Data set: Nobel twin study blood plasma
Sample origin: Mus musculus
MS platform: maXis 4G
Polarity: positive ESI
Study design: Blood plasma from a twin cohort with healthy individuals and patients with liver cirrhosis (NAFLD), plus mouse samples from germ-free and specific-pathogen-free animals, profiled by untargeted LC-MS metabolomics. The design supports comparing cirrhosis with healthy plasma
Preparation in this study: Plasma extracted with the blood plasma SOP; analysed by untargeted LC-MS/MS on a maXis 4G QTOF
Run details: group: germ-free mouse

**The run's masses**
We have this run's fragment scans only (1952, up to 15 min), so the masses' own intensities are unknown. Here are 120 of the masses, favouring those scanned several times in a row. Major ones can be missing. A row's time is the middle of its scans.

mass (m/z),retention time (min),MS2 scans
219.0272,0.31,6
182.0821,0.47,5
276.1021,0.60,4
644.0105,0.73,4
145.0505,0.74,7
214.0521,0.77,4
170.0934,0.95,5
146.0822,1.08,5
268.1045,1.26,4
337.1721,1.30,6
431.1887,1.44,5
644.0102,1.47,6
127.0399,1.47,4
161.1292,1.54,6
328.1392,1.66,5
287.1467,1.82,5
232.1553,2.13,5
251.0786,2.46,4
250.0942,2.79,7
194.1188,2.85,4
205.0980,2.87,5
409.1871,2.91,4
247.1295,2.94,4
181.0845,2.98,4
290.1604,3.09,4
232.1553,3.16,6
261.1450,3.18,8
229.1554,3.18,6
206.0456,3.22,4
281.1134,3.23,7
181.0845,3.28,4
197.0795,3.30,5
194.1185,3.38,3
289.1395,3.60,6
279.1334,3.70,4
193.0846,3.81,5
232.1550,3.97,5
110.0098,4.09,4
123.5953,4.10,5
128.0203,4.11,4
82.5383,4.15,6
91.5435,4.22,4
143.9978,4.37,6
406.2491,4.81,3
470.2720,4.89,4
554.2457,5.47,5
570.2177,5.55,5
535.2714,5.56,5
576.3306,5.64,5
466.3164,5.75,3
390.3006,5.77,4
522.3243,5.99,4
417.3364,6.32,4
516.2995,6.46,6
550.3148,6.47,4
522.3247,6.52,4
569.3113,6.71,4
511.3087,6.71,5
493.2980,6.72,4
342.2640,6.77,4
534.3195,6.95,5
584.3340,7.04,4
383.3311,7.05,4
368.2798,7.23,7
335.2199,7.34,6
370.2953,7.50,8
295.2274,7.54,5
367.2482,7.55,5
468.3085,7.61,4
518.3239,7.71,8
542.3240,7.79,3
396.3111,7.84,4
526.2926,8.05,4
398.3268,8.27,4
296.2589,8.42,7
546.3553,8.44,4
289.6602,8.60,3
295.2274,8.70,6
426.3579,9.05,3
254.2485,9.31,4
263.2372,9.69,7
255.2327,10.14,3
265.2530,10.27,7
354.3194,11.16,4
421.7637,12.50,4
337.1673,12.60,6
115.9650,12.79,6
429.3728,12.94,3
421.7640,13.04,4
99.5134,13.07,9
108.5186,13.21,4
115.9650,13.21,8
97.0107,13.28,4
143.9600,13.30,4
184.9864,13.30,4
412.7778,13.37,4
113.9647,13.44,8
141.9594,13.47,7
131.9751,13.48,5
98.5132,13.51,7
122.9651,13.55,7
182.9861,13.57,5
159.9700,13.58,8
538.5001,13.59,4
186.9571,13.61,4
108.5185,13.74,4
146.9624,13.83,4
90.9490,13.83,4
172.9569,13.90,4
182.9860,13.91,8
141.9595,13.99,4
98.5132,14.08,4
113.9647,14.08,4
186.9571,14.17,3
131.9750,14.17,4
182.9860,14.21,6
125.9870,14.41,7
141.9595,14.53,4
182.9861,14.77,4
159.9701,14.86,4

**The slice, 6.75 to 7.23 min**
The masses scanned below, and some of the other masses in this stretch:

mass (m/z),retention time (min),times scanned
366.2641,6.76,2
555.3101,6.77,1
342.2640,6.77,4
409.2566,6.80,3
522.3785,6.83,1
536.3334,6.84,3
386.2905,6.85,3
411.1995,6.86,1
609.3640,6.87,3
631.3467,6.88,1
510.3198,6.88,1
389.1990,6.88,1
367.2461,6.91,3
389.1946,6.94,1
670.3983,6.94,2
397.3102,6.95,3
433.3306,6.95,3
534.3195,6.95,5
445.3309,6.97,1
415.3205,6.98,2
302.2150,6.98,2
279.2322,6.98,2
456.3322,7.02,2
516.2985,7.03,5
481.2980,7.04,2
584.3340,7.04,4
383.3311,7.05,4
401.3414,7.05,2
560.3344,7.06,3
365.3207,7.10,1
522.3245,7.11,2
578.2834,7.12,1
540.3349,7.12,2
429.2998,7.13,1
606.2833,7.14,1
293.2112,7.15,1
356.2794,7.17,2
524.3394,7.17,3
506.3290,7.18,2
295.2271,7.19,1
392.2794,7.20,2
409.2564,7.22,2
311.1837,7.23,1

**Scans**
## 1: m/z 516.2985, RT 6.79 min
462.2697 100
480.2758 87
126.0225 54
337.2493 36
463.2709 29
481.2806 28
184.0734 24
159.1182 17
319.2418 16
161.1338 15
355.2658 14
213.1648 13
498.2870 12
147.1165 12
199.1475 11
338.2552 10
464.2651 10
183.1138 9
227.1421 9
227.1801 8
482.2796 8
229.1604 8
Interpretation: taurohyocholic acid, CC(CCC(=O)NCCS(=O)(=O)O)C1CCC2C3C(O)C(O)C4CC(O)CCC4(C)C3CCC12C or a close isomer (C26H45NO7S, [M+H]+).
Ranked candidates for C26H45NO7S [M+H]+: taurohyocholic acid, CC(CCC(=O)NCCS(=O)(=O)O)C1CCC2C3C(O)C(O)C4CC(O)CCC4(C)C3CCC12C: 0.37; CC(CCC(=O)NCCS(=O)(=O)O)C1CCC2C3CC(O)C4CC(O)CCC4(C)C3CC(O)C12C: 0.07; CC(CCC(=O)NCCS(=O)(=O)O)C1CCC2C3(O)CCC4CC(O)CCC4(C)C3CC(O)C12C: 0.05; something else: 0.51

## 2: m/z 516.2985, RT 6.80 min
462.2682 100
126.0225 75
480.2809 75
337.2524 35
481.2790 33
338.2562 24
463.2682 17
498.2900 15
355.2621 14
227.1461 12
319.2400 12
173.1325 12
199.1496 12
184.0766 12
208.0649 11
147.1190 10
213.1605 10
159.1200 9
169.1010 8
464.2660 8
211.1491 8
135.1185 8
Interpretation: Assigned product ions: 480.2809 C26H42NO5S+, 126.0225 C2H8NO3S+. taurohyocholic acid, CC(CCC(=O)NCCS(=O)(=O)O)C1CCC2C3C(O)C(O)C4CC(O)CCC4(C)C3CCC12C or a close isomer (C26H45NO7S, [M+H]+). Likely class: Steroids and steroid derivatives.
Ranked candidates for C26H45NO7S [M+H]+: taurohyocholic acid, CC(CCC(=O)NCCS(=O)(=O)O)C1CCC2C3C(O)C(O)C4CC(O)CCC4(C)C3CCC12C: 0.37; CC(CCC(=O)NCCS(=O)(=O)O)C1CCC2C3CC(O)C4CC(O)CCC4(C)C3CC(O)C12C: 0.07; CC(CCC(=O)NCCS(=O)(=O)O)C1CCC2C3(O)CCC4CC(O)CCC4(C)C3CC(O)C12C: 0.05; something else: 0.51

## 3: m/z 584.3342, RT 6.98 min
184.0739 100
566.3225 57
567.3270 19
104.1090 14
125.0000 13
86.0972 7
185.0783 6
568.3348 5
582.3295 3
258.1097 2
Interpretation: Tentative composition C30H51NO8P+. A better scan would help confirm this.

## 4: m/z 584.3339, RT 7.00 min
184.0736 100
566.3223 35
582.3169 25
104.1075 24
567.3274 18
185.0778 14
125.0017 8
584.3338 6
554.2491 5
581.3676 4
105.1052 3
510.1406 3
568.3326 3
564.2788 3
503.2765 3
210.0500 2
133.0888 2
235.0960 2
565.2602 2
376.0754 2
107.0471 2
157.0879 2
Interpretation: Tentative composition C30H51NO8P+. A better scan would help confirm this.

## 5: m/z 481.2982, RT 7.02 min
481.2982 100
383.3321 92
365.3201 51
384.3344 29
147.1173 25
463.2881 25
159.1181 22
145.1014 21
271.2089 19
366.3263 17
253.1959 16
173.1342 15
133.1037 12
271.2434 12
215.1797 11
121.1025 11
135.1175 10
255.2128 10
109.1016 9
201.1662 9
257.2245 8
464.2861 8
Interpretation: Fragments with one fitting formula: 173.1342 C13H17+, 159.1181 C12H15+, 147.1173 C11H15+, 145.1014 C11H13+, 121.1025 C9H13+.

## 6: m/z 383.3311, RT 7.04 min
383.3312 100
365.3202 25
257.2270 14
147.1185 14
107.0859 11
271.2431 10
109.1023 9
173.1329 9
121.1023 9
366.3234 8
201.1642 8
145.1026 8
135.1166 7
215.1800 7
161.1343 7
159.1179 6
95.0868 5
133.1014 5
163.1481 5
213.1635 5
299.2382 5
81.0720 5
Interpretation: Fragment formulas: 271.2431 C20H31+, 257.2270 C19H29+, 147.1185 C11H15+, 107.0859 C8H11+. Composition C27H43O+; not identified further. Likely class: Steroids and steroid derivatives. May be an in-source fragment.

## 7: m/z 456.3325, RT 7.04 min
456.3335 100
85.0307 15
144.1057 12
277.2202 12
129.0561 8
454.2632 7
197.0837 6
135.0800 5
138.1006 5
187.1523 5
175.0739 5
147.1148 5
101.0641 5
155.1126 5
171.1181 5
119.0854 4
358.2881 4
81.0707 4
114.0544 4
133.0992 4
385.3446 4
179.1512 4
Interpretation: Peaks explained: 171.1181 C13H15+, 129.0561 C6H9O3+, 119.0854 C9H11+, 81.0707 C6H9+. Tentative composition C25H46NO6+.

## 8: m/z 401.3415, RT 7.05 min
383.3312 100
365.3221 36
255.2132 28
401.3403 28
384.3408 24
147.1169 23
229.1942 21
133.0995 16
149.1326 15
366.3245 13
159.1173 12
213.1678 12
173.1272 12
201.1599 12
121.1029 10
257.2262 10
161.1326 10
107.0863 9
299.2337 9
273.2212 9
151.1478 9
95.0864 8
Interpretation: Losses from the precursor: 2 H2O to 365.3221. Assigned ions: 365.3221 C27H41+, 255.2132 C19H27+, 159.1173 C12H15+, 149.1326 C11H17+, 147.1169 C11H15+, 121.1029 C9H13+. Composition C27H45O2+; not identified further.

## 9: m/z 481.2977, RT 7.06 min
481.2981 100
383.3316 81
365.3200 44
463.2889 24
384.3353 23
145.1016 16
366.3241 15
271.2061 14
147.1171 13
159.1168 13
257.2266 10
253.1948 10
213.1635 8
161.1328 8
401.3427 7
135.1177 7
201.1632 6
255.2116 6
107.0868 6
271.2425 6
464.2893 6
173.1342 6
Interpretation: Losses from the precursor: H2O to 463.2889. Fragments with one fitting formula: 161.1328 C12H17+, 147.1171 C11H15+, 145.1016 C11H13+, 135.1177 C10H15+, 107.0868 C8H11+.

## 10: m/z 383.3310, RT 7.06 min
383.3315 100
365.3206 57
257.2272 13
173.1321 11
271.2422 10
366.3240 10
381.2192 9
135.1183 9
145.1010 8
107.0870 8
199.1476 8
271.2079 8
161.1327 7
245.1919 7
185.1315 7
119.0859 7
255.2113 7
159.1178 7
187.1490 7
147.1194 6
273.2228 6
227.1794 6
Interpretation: Composition C27H43O+; not identified further. A better scan would help confirm this.

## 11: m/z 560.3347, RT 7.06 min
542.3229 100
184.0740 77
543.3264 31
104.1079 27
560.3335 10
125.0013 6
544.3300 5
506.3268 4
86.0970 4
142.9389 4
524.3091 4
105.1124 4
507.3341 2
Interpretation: Assigned product ions: 184.0740 C5H15NO4P+, 104.1079 C5H14NO+. Composition C28H51NO8P+; not identified further.

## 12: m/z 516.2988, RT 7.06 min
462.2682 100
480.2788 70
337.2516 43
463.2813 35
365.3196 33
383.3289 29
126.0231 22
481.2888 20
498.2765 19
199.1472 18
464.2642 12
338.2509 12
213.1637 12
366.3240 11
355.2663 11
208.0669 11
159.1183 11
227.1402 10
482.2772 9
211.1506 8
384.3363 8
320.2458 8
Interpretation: Losses from the precursor: 2 H2O to 480.2788, 3 H2O to 462.2682. Ion C26H46NO7S+, likely [M+H]+ of C26H45NO7S; structure open. Likely class: Steroids and steroid derivatives.

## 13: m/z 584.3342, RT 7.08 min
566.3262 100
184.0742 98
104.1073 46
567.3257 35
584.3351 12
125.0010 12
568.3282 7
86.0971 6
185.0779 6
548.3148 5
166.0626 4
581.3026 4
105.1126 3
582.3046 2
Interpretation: Assigned ions: 566.3262 C30H49NO7P+, 184.0742 C5H15NO4P+. Ion C30H51NO8P+, likely [M+H]+ of C30H50NO8P; structure open. Likely class: Glycerophospholipids.

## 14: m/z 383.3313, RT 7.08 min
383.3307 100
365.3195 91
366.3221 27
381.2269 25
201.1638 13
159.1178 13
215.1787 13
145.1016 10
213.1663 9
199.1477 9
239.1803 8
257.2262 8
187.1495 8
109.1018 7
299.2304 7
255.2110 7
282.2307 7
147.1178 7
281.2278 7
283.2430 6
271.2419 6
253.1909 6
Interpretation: Fragments with one fitting formula: 159.1178 C12H15+, 147.1178 C11H15+, 145.1016 C11H13+, 109.1018 C8H13+.

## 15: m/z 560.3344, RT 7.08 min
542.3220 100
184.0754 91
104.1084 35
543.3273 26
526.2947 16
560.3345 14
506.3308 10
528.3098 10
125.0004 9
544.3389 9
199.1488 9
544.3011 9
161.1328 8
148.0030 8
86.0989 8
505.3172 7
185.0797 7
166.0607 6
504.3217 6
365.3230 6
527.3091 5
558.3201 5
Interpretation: Losses from the precursor: CH4O to 528.3098. Assigned ions: 528.3098 C27H47NO7P+, 526.2947 C27H45NO7P+, 184.0754 C5H15NO4P+, 104.1084 C5H14NO+. Composition C28H51NO8P+; not identified further. Likely class: Glycerophospholipids.

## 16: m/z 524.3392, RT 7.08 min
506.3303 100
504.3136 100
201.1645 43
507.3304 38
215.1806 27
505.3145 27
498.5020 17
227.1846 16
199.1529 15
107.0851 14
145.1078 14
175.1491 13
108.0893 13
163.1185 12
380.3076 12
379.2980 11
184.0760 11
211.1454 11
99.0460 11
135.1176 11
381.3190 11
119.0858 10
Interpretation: Losses from the precursor: H2O to 506.3303. Assigned product ions: 227.1846 C14H27S+, 215.1806 C16H23+, 201.1645 C15H21+, 199.1529 C12H23S+, 184.0760 C12H10NO+, 175.1491 C13H19+. Tentative composition C29H50NO5S+.

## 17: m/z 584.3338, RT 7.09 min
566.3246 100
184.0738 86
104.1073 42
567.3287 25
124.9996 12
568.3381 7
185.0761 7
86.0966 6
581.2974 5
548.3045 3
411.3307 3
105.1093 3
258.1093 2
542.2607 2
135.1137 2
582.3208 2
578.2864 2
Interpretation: Tentative composition C30H51NO8P+. A better scan would help confirm this.

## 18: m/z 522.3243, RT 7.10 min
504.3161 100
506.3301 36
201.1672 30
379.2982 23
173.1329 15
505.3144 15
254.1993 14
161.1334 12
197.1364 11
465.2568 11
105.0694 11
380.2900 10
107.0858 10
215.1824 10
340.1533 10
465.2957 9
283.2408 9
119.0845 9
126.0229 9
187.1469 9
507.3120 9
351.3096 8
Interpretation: Losses from the precursor: H2O to 504.3161. Tentative composition C29H48NO5S+. This ion alone may not settle the call.

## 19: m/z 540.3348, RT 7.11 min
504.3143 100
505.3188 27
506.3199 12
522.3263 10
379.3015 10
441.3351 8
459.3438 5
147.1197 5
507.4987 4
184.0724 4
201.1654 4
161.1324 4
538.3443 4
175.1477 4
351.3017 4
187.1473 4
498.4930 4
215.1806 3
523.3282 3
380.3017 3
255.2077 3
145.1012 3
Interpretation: Losses from the precursor: H2O to 522.3263. Tentative composition C29H50NO6S+. A better scan would help confirm this.

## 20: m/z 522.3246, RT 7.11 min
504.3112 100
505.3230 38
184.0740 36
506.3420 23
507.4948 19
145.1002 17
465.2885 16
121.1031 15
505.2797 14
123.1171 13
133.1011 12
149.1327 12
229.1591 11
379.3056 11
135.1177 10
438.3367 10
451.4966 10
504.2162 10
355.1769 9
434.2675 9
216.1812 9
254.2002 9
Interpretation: Fragments with one fitting formula: 149.1327 C11H17+, 135.1177 C10H15+, 123.1171 C9H15+.

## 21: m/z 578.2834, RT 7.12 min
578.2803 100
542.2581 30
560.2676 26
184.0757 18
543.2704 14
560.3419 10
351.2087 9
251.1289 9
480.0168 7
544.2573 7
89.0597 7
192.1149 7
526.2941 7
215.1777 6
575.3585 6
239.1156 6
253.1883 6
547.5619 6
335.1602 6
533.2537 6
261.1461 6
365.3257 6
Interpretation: Fragments with one fitting formula: 89.0597 C4H9O2+. Possible markers: 89.0597 (polyethylene glycol unit).

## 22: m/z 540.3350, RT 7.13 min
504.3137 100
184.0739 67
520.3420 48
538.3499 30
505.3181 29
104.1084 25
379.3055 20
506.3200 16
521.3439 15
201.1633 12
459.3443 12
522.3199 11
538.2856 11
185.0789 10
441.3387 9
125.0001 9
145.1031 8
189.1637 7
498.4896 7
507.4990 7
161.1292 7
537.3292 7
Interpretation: Fragments with one fitting formula: 104.1084 C5H14NO+. Possible markers: 104.1084 (choline).

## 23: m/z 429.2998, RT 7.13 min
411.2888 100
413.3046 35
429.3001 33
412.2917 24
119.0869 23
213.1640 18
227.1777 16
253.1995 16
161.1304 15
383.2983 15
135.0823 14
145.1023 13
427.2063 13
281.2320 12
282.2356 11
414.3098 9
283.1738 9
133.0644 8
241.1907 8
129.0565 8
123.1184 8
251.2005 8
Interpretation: Losses from the precursor: CH2O2 to 383.2983. Assigned product ions: 383.2983 C26H39O2+, 119.0869 C9H11+. Composition C27H41O4+; not identified further.

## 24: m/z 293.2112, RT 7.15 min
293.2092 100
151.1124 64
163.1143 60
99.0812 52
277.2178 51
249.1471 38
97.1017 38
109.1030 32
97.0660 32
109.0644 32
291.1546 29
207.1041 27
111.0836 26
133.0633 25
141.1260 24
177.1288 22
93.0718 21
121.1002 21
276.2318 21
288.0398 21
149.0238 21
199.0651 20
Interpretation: Fragments with one fitting formula: 99.0812 C6H11O+, 97.1017 C7H13+, 97.0660 C6H9O+.

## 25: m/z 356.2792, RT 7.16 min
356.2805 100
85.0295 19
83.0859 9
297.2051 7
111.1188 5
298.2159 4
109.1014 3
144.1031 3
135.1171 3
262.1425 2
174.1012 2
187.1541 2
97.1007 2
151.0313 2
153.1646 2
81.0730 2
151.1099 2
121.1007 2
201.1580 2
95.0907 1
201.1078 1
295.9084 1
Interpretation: Assigned product ions: 85.0295 C4H5O2+, 83.0859 C6H11+. Tentatively the lipid CAR 13:1 (C20H37NO4, [M+H]+).

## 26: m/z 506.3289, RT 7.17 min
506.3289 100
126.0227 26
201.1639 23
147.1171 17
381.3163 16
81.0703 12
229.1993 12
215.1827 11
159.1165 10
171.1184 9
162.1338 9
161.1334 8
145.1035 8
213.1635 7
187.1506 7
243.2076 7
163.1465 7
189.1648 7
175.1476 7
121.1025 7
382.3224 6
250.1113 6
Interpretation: Fragments with one fitting formula: 171.1184 C13H15+, 161.1334 C12H17+, 147.1171 C11H15+, 121.1025 C9H13+, 81.0703 C6H9+.

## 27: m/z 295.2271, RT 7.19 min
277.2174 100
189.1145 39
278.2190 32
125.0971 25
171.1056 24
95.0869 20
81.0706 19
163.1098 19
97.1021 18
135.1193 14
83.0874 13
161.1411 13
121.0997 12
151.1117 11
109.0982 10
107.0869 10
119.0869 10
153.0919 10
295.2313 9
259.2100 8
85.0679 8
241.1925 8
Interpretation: Composition C18H31O3+; not identified further.

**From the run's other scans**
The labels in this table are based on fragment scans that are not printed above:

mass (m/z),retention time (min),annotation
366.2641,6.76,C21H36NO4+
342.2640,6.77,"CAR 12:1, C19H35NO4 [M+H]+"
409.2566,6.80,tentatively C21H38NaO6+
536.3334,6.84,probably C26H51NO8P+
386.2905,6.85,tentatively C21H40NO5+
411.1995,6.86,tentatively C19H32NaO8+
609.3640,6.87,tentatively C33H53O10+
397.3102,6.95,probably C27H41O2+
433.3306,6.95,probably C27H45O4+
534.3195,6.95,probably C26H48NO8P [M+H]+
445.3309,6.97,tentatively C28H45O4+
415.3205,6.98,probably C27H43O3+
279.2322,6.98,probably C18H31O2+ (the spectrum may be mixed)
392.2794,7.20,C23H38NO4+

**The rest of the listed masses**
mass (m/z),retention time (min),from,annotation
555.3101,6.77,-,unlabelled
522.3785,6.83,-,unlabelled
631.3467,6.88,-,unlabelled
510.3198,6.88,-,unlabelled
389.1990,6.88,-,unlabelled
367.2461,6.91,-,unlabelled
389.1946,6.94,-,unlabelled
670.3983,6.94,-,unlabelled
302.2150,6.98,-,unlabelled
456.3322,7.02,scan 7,tentatively C25H46NO6+
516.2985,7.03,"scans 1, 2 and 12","taurohyocholic acid or an isomer, C26H45NO7S [M+H]+"
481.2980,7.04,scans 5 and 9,unlabelled
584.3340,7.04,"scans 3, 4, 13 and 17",probably C30H50NO8P [M+H]+
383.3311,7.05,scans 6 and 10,C27H43O+
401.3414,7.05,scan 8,probably C27H45O2+
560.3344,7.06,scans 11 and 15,probably C28H51NO8P+
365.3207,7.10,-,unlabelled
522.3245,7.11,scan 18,tentatively C29H48NO5S+
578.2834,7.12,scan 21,unlabelled
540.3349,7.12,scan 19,tentatively C29H50NO6S+
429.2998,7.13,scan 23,probably C27H41O4+
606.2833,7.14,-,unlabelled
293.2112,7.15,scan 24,unlabelled
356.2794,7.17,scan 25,"tentatively CAR 13:1, C20H37NO4 [M+H]+"
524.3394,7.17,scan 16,tentatively C29H50NO5S+
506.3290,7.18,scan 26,unlabelled
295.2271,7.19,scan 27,C18H31O3+
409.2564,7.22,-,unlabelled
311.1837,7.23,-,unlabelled